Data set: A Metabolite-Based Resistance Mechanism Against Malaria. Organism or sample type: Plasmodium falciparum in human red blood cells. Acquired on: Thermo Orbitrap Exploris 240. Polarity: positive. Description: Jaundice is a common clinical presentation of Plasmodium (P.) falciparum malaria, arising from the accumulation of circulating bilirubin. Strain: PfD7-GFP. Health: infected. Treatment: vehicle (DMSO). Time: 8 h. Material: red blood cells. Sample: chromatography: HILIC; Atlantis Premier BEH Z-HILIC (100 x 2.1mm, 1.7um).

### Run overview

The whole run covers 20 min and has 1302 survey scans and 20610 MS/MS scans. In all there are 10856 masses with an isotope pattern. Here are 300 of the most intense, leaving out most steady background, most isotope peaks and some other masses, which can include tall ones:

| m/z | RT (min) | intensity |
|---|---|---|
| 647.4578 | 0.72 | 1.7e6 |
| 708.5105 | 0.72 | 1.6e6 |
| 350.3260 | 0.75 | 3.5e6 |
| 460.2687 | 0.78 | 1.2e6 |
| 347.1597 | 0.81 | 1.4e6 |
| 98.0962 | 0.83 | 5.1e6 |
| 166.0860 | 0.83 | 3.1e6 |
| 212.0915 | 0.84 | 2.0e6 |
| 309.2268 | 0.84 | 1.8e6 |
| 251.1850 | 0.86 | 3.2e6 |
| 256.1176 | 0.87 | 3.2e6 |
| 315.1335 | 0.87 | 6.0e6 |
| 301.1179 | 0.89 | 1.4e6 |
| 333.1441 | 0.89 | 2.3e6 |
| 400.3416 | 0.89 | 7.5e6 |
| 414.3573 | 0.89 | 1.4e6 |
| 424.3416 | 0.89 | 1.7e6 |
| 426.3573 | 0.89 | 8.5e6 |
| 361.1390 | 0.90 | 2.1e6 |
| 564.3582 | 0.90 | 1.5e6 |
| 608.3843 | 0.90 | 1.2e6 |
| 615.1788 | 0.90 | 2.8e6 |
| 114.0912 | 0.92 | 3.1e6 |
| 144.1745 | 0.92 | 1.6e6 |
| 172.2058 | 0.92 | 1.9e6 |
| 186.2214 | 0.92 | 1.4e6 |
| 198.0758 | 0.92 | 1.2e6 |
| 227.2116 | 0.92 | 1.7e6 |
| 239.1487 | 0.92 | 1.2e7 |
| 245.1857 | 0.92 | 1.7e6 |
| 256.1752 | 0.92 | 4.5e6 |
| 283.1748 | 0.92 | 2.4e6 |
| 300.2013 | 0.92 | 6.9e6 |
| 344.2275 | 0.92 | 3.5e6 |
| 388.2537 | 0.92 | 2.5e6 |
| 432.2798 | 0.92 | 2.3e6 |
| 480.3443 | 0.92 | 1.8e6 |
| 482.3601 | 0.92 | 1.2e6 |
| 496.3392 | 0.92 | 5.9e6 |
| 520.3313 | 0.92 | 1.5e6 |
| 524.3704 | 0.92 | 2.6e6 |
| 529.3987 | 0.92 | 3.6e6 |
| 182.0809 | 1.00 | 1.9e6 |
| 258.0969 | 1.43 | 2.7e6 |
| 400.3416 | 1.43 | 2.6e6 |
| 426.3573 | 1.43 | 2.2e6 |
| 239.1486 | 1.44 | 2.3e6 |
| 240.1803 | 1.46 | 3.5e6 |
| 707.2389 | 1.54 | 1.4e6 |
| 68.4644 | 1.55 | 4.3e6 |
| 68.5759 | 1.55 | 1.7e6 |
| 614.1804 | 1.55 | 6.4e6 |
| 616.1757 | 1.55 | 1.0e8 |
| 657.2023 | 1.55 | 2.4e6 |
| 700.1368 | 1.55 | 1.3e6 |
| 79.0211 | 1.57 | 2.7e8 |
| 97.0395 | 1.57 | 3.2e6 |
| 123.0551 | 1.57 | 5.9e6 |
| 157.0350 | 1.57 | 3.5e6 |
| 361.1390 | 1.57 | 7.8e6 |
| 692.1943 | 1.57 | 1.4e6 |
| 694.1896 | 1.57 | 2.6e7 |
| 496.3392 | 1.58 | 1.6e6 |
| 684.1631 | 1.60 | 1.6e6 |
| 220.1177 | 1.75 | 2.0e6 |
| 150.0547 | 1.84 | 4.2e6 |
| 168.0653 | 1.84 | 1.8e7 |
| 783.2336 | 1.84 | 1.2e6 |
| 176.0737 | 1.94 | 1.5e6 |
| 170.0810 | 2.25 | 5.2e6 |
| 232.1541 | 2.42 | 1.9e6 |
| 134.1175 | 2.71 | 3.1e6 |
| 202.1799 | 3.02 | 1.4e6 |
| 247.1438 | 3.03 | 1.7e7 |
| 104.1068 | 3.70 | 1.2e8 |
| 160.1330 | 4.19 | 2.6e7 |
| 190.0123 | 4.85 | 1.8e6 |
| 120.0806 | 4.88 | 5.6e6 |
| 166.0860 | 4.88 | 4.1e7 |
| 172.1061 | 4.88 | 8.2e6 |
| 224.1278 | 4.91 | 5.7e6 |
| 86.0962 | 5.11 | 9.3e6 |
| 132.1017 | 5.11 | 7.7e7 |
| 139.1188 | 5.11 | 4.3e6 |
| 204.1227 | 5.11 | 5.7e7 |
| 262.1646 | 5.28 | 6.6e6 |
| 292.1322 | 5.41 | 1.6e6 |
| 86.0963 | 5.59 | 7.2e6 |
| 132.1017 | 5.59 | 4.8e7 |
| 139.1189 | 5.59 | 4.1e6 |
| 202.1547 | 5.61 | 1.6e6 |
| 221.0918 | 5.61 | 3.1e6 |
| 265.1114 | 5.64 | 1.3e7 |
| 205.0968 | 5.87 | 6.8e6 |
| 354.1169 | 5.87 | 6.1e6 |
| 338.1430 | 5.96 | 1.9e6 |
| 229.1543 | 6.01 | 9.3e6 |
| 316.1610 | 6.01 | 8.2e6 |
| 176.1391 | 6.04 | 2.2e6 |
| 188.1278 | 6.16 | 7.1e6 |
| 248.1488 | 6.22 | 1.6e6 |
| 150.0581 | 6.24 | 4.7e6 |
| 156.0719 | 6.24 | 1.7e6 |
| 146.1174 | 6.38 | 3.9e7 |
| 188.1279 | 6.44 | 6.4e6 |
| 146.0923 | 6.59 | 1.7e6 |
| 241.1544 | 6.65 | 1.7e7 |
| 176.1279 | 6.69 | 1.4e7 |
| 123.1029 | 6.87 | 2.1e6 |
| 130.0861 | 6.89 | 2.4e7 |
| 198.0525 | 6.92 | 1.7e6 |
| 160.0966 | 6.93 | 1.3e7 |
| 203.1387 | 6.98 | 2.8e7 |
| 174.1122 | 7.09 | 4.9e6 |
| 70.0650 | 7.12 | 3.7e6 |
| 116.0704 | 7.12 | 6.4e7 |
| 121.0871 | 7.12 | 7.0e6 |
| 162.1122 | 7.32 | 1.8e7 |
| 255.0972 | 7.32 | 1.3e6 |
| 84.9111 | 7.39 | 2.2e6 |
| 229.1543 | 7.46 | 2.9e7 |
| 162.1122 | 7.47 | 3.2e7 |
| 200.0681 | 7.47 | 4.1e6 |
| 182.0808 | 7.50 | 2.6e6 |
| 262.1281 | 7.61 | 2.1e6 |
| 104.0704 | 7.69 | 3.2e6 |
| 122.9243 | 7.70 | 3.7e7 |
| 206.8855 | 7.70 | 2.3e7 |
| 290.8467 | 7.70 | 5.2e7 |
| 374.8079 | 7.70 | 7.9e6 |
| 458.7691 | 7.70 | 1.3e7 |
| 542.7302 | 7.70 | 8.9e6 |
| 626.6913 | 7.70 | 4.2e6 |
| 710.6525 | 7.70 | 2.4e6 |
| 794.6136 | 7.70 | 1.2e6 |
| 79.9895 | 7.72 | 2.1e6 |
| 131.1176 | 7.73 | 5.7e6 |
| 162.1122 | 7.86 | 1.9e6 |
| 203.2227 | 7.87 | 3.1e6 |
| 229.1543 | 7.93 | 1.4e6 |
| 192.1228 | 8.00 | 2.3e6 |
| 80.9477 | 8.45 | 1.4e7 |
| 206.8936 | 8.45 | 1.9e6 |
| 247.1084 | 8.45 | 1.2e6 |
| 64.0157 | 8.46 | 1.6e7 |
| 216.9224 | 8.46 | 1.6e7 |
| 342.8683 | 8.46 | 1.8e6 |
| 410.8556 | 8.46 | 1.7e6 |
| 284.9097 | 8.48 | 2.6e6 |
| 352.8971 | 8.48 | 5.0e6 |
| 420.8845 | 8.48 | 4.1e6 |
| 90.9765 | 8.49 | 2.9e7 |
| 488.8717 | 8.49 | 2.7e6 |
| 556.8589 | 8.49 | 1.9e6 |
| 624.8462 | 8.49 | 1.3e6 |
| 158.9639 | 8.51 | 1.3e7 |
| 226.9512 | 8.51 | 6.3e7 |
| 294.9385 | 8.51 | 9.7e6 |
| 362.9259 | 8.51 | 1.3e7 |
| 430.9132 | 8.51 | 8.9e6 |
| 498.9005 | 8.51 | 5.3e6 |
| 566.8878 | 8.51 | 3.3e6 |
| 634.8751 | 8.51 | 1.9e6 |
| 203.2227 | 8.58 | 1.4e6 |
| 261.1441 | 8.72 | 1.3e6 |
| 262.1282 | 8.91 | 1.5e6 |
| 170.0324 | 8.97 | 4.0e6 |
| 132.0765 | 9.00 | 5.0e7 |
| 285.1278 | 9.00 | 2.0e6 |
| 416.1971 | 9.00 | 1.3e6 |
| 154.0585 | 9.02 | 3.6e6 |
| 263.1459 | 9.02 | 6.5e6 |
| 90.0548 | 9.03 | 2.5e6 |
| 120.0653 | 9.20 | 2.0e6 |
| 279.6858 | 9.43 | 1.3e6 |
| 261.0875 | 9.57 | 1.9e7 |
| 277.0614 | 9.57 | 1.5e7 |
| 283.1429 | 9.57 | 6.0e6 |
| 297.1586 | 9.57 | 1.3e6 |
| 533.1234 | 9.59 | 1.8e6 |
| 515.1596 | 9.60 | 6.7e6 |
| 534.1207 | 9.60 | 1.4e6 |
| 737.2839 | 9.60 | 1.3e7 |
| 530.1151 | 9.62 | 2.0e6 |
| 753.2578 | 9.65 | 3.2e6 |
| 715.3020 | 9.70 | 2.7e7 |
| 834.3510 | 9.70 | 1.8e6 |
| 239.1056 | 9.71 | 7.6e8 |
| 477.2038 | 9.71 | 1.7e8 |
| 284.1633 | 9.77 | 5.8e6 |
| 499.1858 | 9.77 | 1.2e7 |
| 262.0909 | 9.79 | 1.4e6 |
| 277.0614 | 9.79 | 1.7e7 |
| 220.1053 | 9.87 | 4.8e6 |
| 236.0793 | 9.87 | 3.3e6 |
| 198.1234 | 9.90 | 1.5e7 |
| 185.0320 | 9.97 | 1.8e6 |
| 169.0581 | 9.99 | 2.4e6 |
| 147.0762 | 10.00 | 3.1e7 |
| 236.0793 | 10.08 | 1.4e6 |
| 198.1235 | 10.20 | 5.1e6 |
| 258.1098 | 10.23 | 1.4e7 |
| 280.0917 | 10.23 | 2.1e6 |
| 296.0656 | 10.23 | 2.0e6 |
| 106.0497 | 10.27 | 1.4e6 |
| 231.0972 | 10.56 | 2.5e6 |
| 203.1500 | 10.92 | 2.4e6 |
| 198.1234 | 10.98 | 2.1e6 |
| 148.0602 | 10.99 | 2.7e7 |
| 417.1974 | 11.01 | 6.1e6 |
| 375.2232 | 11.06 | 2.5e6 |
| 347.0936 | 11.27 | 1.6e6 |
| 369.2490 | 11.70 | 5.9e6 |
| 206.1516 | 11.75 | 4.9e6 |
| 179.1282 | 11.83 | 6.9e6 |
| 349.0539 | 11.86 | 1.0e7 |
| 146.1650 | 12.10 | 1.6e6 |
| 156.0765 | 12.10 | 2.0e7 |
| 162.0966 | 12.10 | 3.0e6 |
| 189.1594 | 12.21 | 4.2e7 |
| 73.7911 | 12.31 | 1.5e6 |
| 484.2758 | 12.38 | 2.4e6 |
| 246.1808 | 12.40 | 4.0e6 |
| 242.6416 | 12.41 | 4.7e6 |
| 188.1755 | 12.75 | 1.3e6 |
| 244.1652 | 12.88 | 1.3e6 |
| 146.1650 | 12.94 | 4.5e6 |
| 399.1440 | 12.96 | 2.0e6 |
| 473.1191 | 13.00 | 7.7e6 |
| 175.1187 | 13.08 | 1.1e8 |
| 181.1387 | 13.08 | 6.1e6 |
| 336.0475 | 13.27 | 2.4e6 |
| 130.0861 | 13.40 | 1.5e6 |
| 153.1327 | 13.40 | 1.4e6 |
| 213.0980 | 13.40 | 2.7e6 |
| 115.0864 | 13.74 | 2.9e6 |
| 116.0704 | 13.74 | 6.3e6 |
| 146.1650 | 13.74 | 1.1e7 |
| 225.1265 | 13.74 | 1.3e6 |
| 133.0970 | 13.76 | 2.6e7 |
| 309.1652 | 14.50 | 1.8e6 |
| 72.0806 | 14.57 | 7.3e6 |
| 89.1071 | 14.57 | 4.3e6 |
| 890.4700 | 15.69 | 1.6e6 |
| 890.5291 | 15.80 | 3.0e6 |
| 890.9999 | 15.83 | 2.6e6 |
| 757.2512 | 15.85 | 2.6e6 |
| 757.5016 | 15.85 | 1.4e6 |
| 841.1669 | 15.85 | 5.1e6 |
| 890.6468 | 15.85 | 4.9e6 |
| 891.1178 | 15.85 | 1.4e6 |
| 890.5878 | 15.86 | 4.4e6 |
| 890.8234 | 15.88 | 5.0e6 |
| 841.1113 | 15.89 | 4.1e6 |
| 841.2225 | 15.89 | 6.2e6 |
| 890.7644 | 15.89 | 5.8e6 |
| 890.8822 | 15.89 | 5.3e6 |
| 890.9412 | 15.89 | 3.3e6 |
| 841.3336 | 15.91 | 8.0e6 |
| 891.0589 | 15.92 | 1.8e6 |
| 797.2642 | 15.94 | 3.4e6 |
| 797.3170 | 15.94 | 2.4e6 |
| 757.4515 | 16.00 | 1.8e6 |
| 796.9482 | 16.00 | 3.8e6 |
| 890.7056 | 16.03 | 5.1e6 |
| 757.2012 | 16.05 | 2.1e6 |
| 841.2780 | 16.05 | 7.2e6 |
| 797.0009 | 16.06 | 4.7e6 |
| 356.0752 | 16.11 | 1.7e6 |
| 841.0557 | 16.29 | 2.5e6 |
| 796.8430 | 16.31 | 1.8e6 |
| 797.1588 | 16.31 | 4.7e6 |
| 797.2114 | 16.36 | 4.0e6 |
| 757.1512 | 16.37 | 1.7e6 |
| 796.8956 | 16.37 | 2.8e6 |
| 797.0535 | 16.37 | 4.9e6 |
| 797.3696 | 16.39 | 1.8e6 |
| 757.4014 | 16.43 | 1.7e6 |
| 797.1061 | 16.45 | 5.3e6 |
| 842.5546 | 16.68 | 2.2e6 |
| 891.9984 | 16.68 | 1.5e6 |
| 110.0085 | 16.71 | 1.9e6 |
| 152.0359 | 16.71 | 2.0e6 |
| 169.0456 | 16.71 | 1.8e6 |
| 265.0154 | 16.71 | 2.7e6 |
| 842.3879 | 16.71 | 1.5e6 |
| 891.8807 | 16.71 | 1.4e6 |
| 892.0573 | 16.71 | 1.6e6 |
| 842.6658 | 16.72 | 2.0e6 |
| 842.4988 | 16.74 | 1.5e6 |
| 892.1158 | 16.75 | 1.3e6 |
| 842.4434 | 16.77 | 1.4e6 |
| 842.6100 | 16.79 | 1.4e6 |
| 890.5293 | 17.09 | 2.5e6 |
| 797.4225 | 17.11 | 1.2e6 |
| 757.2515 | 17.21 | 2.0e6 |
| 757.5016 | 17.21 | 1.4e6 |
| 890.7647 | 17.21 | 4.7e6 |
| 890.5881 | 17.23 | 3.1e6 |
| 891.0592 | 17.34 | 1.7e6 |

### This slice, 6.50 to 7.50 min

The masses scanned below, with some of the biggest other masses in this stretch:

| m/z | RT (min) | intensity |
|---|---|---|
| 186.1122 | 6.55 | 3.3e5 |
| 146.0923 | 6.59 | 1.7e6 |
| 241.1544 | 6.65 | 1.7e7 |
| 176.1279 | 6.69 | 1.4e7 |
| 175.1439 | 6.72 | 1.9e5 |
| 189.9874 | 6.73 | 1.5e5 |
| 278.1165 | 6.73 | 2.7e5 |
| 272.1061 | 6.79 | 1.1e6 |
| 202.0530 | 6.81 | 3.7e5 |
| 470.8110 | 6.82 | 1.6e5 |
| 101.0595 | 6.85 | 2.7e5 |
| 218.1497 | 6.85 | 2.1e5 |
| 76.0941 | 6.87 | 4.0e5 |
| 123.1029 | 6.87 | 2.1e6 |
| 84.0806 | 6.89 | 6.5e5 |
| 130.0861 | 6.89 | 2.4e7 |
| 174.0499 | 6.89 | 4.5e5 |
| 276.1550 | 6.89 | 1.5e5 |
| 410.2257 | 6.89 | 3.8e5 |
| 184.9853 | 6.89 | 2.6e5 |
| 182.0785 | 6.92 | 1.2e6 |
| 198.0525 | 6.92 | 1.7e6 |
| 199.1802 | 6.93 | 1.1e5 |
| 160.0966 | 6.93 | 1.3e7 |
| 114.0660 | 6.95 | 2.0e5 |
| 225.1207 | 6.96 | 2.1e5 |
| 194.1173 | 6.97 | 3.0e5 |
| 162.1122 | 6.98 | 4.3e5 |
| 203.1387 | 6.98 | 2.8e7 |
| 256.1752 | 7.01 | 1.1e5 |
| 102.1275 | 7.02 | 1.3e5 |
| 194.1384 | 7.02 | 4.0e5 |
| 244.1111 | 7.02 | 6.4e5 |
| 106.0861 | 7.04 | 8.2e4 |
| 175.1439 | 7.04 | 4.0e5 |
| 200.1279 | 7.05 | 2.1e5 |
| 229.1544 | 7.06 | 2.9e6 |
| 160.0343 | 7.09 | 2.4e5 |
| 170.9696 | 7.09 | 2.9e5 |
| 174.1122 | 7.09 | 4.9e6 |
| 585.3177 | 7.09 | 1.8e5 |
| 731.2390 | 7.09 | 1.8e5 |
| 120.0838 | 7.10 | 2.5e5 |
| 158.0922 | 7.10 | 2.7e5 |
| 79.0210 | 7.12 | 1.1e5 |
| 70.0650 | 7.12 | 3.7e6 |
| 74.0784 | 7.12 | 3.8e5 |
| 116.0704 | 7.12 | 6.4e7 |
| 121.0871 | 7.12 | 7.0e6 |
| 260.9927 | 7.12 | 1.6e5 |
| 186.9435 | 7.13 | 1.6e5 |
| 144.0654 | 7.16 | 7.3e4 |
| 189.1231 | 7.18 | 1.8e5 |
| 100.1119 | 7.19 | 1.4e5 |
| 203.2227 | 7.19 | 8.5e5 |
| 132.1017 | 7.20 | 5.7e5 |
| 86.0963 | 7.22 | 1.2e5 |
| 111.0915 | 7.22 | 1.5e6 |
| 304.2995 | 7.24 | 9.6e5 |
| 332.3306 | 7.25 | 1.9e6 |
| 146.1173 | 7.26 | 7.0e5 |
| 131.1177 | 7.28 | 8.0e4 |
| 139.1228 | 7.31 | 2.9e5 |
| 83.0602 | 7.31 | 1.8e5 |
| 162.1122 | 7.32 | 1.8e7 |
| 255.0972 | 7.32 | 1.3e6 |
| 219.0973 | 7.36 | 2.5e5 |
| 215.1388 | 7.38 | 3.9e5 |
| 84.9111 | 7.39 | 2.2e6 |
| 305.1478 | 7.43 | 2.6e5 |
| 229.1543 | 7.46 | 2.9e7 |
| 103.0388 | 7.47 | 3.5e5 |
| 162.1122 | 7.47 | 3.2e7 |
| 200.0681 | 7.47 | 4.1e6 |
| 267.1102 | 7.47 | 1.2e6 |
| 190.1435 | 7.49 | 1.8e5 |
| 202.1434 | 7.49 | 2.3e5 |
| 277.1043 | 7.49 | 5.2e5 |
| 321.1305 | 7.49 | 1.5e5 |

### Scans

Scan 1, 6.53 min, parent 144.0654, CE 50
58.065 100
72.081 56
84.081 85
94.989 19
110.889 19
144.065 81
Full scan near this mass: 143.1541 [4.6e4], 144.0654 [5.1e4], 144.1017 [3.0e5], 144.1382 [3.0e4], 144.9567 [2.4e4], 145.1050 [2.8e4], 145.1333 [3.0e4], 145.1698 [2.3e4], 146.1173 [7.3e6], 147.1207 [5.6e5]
C6H10NO3+; most likely C6H9NO3 as [M+H]+. No structure assigned. The spectrum may be mixed.
Peaks: 144.065 C6H10NO3+ (precursor) | 72.081 C4H10N+ loss of C2O3 | 58.065 C3H8N+ loss of C3H2O3
Candidates for C6H9NO3 [M+H]+, with the chance of each: Trimethadione, CN1C(=O)OC(C)(C)C1=O: 41% | not listed: 59%

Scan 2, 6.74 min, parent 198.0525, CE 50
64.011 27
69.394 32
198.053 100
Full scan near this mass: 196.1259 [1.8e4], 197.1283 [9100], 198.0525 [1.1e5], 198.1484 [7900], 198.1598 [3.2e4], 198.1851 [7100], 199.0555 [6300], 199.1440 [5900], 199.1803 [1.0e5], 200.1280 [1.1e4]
Best ion formula, uncertain: C7H13KNO3+. Another ion of the same compound would help confirm this.

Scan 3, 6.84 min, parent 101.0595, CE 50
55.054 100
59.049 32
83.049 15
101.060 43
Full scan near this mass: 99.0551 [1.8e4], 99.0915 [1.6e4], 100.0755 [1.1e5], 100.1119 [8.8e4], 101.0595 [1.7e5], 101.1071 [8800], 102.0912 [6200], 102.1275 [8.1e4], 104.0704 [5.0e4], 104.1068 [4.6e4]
C5H9O2+; most likely C5H8O2 as [M+H]+. No structure assigned.
Peaks: 101.060 C5H9O2+ (precursor) | 83.049 C5H7O+ loss of H2O | 59.049 C3H7O+ loss of C2H2O | 55.054 C4H7+ loss of CH2O2
Candidates for C5H8O2 [M+H]+, with the chance of each: 5-valerolactone, O=C1CCCCO1: 47% | pent-2-enoic acid, CCC=CC(=O)O: 9% | 4-ethyloxetan-2-one, CCC1CC(=O)O1: 5% | not listed: 39%

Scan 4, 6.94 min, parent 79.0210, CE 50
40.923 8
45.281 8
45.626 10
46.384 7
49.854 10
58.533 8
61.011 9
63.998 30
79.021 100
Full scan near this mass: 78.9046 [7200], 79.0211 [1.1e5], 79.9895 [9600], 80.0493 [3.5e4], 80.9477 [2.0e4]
[M+H]+ of C2H6OS; probably Dimethyl sulfoxide, C[S+](C)[O-] or a near isomer.

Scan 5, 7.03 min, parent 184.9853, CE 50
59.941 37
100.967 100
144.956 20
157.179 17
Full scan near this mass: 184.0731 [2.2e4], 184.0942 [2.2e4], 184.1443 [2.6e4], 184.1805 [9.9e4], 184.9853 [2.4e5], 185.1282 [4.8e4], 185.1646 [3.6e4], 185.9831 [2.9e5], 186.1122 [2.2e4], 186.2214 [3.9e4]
Reads as inorganic or metal-containing ion. This scan alone may not settle the call.

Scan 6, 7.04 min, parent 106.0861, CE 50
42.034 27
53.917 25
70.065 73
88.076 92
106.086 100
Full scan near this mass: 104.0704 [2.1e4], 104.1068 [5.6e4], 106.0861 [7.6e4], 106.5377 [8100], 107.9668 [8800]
Likely Diethanolamine, OCCNCCO (C4H11NO2, [M+H]+).
Peaks: 106.086 C4H12NO2+ (precursor) | 88.076 C4H10NO+ loss of H2O | 70.065 C4H8N+ loss of 2 H2O | 42.034 C2H4N+
Candidates for C4H11NO2 [M+H]+, with the chance of each: Diethanolamine, OCCNCCO: 86% | not listed: 14%

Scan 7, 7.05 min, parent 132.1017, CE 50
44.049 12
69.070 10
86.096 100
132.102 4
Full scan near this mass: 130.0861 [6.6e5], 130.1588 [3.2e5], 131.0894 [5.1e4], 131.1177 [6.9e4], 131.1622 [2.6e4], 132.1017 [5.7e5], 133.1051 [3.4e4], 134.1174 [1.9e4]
[M+H]+ of C6H13NO2; probably Leucine, CC(C)CC(N)C(=O)O or a near isomer.
Peaks: 132.102 C6H14NO2+ (precursor) | 86.096 C5H12N+ loss of CH2O2 | 69.070 C5H9+ loss of CH5NO2 | 44.049 C2H6N+ loss of C4H8O2
Candidates for C6H13NO2 [M+H]+, with the chance of each: Leucine, CC(C)CC(N)C(=O)O: 41% | not listed: 59%

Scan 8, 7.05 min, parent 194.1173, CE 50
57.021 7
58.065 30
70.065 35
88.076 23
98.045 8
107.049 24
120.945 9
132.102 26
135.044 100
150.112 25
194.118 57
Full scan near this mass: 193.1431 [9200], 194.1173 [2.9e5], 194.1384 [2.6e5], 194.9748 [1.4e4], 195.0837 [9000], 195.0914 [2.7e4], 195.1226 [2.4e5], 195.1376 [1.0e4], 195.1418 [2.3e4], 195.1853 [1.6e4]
Mass differences fit C3H9N to 135.044. Small ions: 107.049 C7H7O+, 88.076 C4H10NO+, 70.065 C4H8N+, 58.065 C3H8N+. Possible markers: 70.065 (proline immonium).

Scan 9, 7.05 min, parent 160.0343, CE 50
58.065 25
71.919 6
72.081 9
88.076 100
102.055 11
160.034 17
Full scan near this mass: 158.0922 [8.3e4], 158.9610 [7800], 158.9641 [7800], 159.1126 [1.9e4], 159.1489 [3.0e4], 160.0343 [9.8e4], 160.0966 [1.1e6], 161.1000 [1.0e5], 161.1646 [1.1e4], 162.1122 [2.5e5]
Not annotated. The spectrum may be mixed.

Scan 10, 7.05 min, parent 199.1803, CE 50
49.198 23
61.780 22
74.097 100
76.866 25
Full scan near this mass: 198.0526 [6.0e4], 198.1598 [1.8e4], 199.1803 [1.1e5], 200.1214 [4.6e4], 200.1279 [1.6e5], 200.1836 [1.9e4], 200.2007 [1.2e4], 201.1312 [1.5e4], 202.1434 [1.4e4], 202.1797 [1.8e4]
C11H23N2O+; most likely C11H22N2O as [M+H]+. No structure assigned. This scan alone may not settle the call.
Peaks: 74.097 C4H12N+
Candidates for C11H22N2O [M+H]+, with the chance of each: 3-cyclohexyl-1,1-diethylurea, CCN(CC)C(=O)NC1CCCCC1: 14% | not listed: 86%

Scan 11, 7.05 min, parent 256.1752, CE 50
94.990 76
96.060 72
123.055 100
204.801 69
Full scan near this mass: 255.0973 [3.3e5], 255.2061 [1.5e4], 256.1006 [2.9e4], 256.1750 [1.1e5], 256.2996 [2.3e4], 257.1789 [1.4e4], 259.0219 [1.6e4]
Best ion formula, uncertain: C10H26NO6+. Another ion of the same compound would help confirm this. Much of the strong signal is not assigned to this ion.

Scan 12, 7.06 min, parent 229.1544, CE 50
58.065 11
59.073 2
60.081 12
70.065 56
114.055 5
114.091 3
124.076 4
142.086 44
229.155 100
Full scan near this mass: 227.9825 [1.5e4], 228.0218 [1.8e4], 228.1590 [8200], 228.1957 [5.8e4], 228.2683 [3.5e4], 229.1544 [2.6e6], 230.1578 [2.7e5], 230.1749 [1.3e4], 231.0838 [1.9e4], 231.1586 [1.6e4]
[M]+ of C11H21N2O3; best candidate, uncertain: Tmap, CC(C(=O)N1CCCC1C(=O)[O-])[N+](C)(C)C. Likely class: Carboxylic acids and derivatives.
Peaks: 229.155 C11H21N2O3+ (precursor) | 142.086 C7H12NO2+ loss of C4H9NO | 124.076 C7H10NO+ | 114.091 C6H12NO+ | 114.055 C5H8NO2+ | 70.065 C4H8N+ | 60.081 C3H10N+ | 58.065 C3H8N+
Candidates for C11H20N2O3 [M]+, with the chance of each: Tmap, CC(C(=O)N1CCCC1C(=O)[O-])[N+](C)(C)C: 70% | not listed: 30%

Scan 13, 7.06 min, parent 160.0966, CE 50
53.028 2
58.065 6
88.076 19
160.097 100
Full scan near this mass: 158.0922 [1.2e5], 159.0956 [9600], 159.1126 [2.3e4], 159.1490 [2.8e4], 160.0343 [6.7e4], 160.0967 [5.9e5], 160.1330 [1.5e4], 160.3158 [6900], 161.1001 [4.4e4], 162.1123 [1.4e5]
This mass peaks at the same time as that of scan 2, and together they fit one molecule, C7H13NO3, as [M+K]+ there and [M+H]+ here. The ion is then C7H14NO3+.
Peaks: 160.097 C7H14NO3+ (precursor) | 88.076 C4H10NO+ loss of C3H4O2 | 58.065 C3H8N+

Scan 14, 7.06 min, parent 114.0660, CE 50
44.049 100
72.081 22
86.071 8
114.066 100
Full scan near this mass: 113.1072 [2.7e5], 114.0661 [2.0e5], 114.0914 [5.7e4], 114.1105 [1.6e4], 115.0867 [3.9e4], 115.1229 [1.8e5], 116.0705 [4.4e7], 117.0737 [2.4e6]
Likely Creatinine, CN1CC(=O)NC1=N (C4H7N3O, [M+H]+). Likely class: Carboxylic acids and derivatives.
Peaks: 114.066 C4H8N3O+ (precursor) | 86.071 C3H8N3+ loss of CO | 44.049 C2H6N+ loss of C2H2N2O
Candidates for C4H7N3O [M+H]+, with the chance of each: Creatinine, CN1CC(=O)NC1=N: 87% | not listed: 13%

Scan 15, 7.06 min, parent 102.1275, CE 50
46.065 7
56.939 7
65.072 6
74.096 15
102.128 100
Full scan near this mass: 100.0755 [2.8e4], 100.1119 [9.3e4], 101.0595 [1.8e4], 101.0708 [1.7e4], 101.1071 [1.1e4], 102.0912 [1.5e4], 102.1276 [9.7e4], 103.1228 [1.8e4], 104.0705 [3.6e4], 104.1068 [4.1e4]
C6H16N+; most likely C6H15N as [M+H]+. No structure assigned.
Peaks: 102.128 C6H16N+ (precursor) | 74.096 C4H12N+ loss of C2H4 | 46.065 C2H8N+ loss of C4H8
Candidates for C6H15N [M+H]+, with the chance of each: Triethylamine, CCN(CC)CC: 49% | hexylamine, CCCCCCN: 8% | not listed: 43%

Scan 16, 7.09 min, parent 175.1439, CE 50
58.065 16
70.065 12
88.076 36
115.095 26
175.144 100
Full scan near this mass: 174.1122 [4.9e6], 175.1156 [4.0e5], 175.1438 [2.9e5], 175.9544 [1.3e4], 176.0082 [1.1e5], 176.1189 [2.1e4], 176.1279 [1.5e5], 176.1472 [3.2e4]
The ion is C8H19N2O2+.
Peaks: 175.144 C8H19N2O2+ (precursor) | 88.076 C4H10NO+ loss of C4H9NO | 70.065 C4H8N+ | 58.065 C3H8N+

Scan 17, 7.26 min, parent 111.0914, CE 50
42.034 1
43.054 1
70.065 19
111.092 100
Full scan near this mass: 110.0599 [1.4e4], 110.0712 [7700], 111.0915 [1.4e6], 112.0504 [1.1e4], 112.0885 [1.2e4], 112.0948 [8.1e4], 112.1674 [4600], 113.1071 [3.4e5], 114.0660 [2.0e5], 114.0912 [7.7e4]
The ion is C6H11N2+.
Peaks: 111.092 C6H11N2+ (precursor) | 70.065 C4H8N+ loss of C2H3N | 43.054 C3H7+ loss of C3H4N2 | 42.034 C2H4N+ loss of C4H7N

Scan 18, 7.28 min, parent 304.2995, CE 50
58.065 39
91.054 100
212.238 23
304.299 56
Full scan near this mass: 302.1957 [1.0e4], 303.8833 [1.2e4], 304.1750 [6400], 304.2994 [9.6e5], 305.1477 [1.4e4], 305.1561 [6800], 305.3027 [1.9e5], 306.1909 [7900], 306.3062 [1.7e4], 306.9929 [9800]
The ion is C21H38N+.
Peaks: 304.299 C21H38N+ (precursor) | 212.238 C14H30N+ loss of C7H8 | 91.054 C7H7+ | 58.065 C3H8N+

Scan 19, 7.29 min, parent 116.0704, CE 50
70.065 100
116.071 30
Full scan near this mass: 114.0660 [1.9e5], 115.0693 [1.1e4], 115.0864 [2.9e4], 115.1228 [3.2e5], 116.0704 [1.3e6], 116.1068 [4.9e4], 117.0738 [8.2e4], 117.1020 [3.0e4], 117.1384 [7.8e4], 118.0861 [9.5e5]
Proline, O=C(O)C1CCCN1; C5H9NO2, [M+H]+. No standard was run. Likely class: Carboxylic acids and derivatives.
Peaks: 116.071 C5H10NO2+ (precursor) | 70.065 C4H8N+ pyrrolinium (proline/pyrrolidine immonium)
Candidates for C5H9NO2 [M+H]+, with the chance of each: Proline, O=C(O)C1CCCN1: 96% | not listed: 4%

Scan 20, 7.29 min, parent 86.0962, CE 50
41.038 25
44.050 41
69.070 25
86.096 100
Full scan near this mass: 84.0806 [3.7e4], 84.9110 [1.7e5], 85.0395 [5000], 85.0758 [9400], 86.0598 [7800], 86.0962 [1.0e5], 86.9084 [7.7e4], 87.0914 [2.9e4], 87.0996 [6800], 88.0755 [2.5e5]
The ion is C5H12N+. May be an in-source fragment.
Peaks: 86.096 C5H12N+ (precursor) | 69.070 C5H9+ loss of NH3 | 44.050 C2H6N+ loss of C3H6 | 41.038 C3H5+ loss of C2H7N

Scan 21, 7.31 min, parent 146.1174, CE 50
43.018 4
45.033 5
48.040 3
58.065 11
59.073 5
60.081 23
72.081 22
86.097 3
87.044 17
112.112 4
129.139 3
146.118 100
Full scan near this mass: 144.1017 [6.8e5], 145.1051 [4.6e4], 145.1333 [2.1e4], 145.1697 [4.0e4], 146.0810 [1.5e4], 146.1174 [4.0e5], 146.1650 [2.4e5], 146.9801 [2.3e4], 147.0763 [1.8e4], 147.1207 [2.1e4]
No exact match. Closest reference: Valine betaine, CC(C)C(C(=O)[O-])[N+](C)(C)C ([M+H]+ 160.1332), shifted by -14.0157 (-CH2). Formula C7H15NO2, [M+H]+. Probably one CH2 fewer (demethylated form or lower homolog); the site is not known. The formula is firmer than the structure.
Peaks: 146.118 C7H16NO2+ (precursor) | 87.044 C4H7O2+ loss of C3H9N | 86.097 C5H12N+ loss of C2H4O2 | 72.081 C4H10N+ loss of C3H6O2 | 60.081 C3H10N+ loss of C4H6O2 | 58.065 C3H8N+ loss of C4H8O2 | 45.033 C2H5O+ | 43.018 C2H3O+

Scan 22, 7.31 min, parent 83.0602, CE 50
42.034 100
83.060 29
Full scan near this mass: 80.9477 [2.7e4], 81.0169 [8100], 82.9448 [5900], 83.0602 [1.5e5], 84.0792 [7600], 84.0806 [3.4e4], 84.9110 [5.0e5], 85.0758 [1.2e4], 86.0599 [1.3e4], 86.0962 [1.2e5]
The ion is C4H7N2+.
Peaks: 83.060 C4H7N2+ (precursor) | 42.034 C2H4N+ loss of C2H3N

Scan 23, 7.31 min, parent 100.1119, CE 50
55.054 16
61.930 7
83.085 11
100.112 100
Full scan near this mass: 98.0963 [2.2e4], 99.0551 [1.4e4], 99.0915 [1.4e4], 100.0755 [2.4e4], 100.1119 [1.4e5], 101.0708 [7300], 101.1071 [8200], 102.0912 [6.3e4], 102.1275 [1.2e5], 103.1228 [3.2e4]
The ion is C6H14N+.
Peaks: 100.112 C6H14N+ (precursor) | 83.085 C6H11+ loss of NH3 | 55.054 C4H7+ loss of C2H7N

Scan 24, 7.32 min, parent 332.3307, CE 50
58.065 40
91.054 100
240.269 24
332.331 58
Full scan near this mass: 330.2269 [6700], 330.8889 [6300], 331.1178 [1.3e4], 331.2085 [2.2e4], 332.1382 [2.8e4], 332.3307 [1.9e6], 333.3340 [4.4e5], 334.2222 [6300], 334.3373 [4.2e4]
Benzyl-dimethyl-tetradecylammonium, CCCCCCCCCCCCCC[N+](C)(C)Cc1ccccc1 or a close isomer (C23H42N, [M]+).
Peaks: 332.331 C23H42N+ (precursor) | 240.269 C16H34N+ loss of C7H8 | 91.054 C7H7+ | 58.065 C3H8N+

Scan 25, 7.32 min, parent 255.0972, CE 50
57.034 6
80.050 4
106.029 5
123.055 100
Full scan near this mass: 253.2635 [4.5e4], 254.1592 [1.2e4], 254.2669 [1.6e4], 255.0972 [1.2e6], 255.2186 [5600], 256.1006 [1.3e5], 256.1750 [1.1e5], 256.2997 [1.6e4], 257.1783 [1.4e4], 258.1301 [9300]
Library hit: Nicotinamide riboside; C11H15N2O5; [M]+; NC(=O)c1ccc[n+](C2OC(CO)C(O)C2O)c1.
Peaks: 123.055 C6H7N2O+ | 106.029 C6H4NO+ | 80.050 C5H6N+ | 57.034 C3H5O+

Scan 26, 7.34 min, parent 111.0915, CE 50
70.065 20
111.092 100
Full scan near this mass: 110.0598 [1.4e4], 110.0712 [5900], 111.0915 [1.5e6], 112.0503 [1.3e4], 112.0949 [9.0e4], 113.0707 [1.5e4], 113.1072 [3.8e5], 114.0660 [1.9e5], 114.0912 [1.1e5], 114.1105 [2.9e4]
The ion is C6H11N2+.
Peaks: 111.092 C6H11N2+ (precursor) | 70.065 C4H8N+ loss of C2H3N

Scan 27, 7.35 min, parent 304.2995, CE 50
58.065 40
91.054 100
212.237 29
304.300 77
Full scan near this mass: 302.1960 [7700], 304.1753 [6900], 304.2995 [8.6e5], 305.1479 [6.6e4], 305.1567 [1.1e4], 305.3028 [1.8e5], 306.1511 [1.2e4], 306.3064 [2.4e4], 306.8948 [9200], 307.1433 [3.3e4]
Benzododecinium, CCCCCCCCCCCC[N+](C)(C)Cc1ccccc1 or a close isomer (C21H38N, [M]+).
Peaks: 304.300 C21H38N+ (precursor) | 212.237 C14H30N+ loss of C7H8 | 91.054 C7H7+ | 58.065 C3H8N+

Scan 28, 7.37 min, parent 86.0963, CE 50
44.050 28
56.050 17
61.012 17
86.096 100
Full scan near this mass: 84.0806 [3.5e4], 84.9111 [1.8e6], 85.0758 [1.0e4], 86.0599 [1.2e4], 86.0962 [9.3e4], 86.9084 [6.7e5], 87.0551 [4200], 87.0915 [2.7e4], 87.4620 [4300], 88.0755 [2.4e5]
The ion is C5H12N+. May be an in-source fragment.
Peaks: 86.096 C5H12N+ (precursor) | 56.050 C3H6N+ loss of C2H6 | 44.050 C2H6N+ loss of C3H6

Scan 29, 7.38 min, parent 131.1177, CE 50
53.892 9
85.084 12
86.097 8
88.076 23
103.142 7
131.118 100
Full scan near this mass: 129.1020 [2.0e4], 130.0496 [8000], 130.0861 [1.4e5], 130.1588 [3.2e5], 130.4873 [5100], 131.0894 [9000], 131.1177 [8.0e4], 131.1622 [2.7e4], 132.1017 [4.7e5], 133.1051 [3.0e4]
The ion is C6H15N2O+.
Peaks: 131.118 C6H15N2O+ (precursor) | 88.076 C4H10NO+ loss of C2H5N | 86.097 C5H12N+ loss of CH3NO
Candidates for C6H14N2O [M+H]+, with the chance of each: isoleucinamide, CCC(C)C(N)C(N)=O: 8% | CC(C)CC(N)C(N)=O: 3% | 1-[(E)-2-methylpropylideneamino]oxyethanamine, CC(C)C=NOC(C)N: 3% | not listed: 86%

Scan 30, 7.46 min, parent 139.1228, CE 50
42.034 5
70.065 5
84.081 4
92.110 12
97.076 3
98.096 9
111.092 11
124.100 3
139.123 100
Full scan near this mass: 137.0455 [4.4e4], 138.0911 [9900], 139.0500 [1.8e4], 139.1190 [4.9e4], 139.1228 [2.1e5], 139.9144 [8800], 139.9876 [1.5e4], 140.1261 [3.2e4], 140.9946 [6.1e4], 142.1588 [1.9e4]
The ion is C8H15N2+.
Peaks: 139.123 C8H15N2+ (precursor) | 111.092 C6H11N2+ loss of C2H4 | 98.096 C6H12N+ loss of C2H3N | 97.076 C5H9N2+ loss of C3H6 | 84.081 C5H10N+ loss of C3H5N | 70.065 C4H8N+ loss of C4H7N | 42.034 C2H4N+ loss of C6H11N

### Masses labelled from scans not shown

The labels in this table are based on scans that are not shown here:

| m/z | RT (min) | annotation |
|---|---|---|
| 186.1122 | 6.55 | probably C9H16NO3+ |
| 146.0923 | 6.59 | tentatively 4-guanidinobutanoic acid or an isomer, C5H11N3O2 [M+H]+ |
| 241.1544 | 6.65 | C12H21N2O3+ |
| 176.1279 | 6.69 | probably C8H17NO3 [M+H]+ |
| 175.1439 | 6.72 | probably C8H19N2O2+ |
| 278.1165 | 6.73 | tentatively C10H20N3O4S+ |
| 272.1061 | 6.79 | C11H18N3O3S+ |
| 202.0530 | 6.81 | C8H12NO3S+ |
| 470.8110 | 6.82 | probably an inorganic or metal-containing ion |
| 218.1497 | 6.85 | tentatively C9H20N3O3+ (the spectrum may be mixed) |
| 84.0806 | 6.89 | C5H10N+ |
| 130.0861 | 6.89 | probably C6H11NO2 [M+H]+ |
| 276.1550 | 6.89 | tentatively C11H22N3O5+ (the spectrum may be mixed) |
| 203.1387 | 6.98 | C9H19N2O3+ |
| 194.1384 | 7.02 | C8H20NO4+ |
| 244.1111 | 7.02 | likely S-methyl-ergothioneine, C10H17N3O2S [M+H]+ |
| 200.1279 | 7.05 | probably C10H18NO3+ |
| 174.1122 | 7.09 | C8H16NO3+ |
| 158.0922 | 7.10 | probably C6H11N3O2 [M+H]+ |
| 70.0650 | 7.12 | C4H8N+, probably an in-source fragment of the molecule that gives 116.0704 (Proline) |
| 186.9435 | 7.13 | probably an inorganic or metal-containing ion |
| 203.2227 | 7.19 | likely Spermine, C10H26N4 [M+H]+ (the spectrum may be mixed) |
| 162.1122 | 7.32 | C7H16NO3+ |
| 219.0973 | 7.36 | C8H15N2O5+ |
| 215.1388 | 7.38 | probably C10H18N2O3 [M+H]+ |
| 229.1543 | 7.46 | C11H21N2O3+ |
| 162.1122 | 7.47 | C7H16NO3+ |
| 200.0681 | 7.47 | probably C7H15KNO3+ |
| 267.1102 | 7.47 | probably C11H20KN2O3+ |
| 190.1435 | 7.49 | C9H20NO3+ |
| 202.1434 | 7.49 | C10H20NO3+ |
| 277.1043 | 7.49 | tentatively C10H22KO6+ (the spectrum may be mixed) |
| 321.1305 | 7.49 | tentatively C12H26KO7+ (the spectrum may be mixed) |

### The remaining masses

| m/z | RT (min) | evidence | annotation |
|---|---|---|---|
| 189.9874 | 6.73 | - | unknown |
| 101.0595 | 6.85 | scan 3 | probably C5H8O2 [M+H]+ |
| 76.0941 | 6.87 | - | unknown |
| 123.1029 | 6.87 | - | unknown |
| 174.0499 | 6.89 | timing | probably [M+2Na-H]+ of the molecule that gives 130.0861 (C6H11NO2) |
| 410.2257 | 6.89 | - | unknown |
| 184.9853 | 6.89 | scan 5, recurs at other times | probably an inorganic or metal-containing ion (perhaps background, or a peak's tail) |
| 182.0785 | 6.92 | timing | probably [M+Na]+ of the molecule that gives 160.0966 (C7H13NO3) |
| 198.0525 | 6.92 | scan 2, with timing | probably [M+K]+ of the molecule that gives 160.0966 (C7H13NO3) |
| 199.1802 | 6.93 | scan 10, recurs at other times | probably C11H22N2O [M+H]+ (perhaps background, or a peak's tail) |
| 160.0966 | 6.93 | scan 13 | probably C7H13NO3 [M+H]+ |
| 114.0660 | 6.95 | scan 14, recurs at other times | likely Creatinine, C4H7N3O [M+H]+ (perhaps background, or a peak's tail) |
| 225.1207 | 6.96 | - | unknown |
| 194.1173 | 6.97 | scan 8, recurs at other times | unknown (perhaps background, or a peak's tail) |
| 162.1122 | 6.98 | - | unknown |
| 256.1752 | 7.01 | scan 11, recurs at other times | tentatively C10H26NO6+ (the spectrum may be mixed) (perhaps background, or a peak's tail) |
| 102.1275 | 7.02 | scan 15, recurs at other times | probably C6H15N [M+H]+ (perhaps background, or a peak's tail) |
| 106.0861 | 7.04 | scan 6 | likely Diethanolamine, C4H11NO2 [M+H]+, usually a lab contaminant |
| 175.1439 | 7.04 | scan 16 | C8H19N2O2+ |
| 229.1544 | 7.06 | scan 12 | tentatively Tmap, C11H21N2O3 [M]+ |
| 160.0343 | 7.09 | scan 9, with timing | probably [M+2Na-H]+ of the molecule that gives 116.0704 (Proline) |
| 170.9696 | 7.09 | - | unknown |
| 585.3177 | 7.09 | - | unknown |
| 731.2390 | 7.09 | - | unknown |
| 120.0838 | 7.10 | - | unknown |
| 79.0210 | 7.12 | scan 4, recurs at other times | likely Dimethyl sulfoxide or an isomer, C2H6OS [M+H]+, usually a lab contaminant (perhaps background, or a peak's tail) |
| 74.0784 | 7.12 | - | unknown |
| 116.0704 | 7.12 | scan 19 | Proline, C5H9NO2 [M+H]+ |
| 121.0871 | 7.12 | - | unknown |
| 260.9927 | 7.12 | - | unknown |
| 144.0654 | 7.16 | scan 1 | probably C6H9NO3 [M+H]+ (the spectrum may be mixed) |
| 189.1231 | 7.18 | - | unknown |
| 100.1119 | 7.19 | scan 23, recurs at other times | C6H14N+ (perhaps background, or a peak's tail) |
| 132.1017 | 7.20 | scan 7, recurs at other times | likely Leucine or an isomer, C6H13NO2 [M+H]+ (perhaps background, or a peak's tail) |
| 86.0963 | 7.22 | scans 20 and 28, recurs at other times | C5H12N+ (perhaps background, or a peak's tail) |
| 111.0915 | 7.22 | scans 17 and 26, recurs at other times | C6H11N2+ (perhaps background, or a peak's tail) |
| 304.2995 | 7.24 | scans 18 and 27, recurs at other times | Benzododecinium or an isomer, C21H38N [M]+, usually a lab contaminant (perhaps background, or a peak's tail) |
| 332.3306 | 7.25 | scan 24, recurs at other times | Benzyl-dimethyl-tetradecylammonium or an isomer, C23H42N [M]+, usually a lab contaminant (perhaps background, or a peak's tail) |
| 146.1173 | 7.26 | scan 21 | probably C7H15NO2 [M+H]+ |
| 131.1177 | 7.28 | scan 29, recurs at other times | C6H15N2O+ (perhaps background, or a peak's tail) |
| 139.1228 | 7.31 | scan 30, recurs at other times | C8H15N2+ (perhaps background, or a peak's tail) |
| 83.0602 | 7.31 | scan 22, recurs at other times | C4H7N2+ (perhaps background, or a peak's tail) |
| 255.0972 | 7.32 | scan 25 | putatively Nicotinamide riboside, C11H15N2O5 [M]+ |
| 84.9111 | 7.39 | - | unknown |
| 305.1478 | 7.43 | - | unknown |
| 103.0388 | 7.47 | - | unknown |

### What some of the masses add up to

- At 6.89 min, 2 masses probably come from one molecule, C6H11NO2: 130.0861 [M+H]+ and 174.0499 [M+2Na-H]+.
- At 6.93 min, 3 masses probably come from one molecule, C7H13NO3: 160.0966 [M+H]+, 182.0785 [M+Na]+ and 198.0525 [M+K]+.
- At 7.12 min, 3 masses probably come from one molecule, Proline (C5H9NO2): 116.0704 [M+H]+, 160.0343 [M+2Na-H]+ and 70.0650 fragment.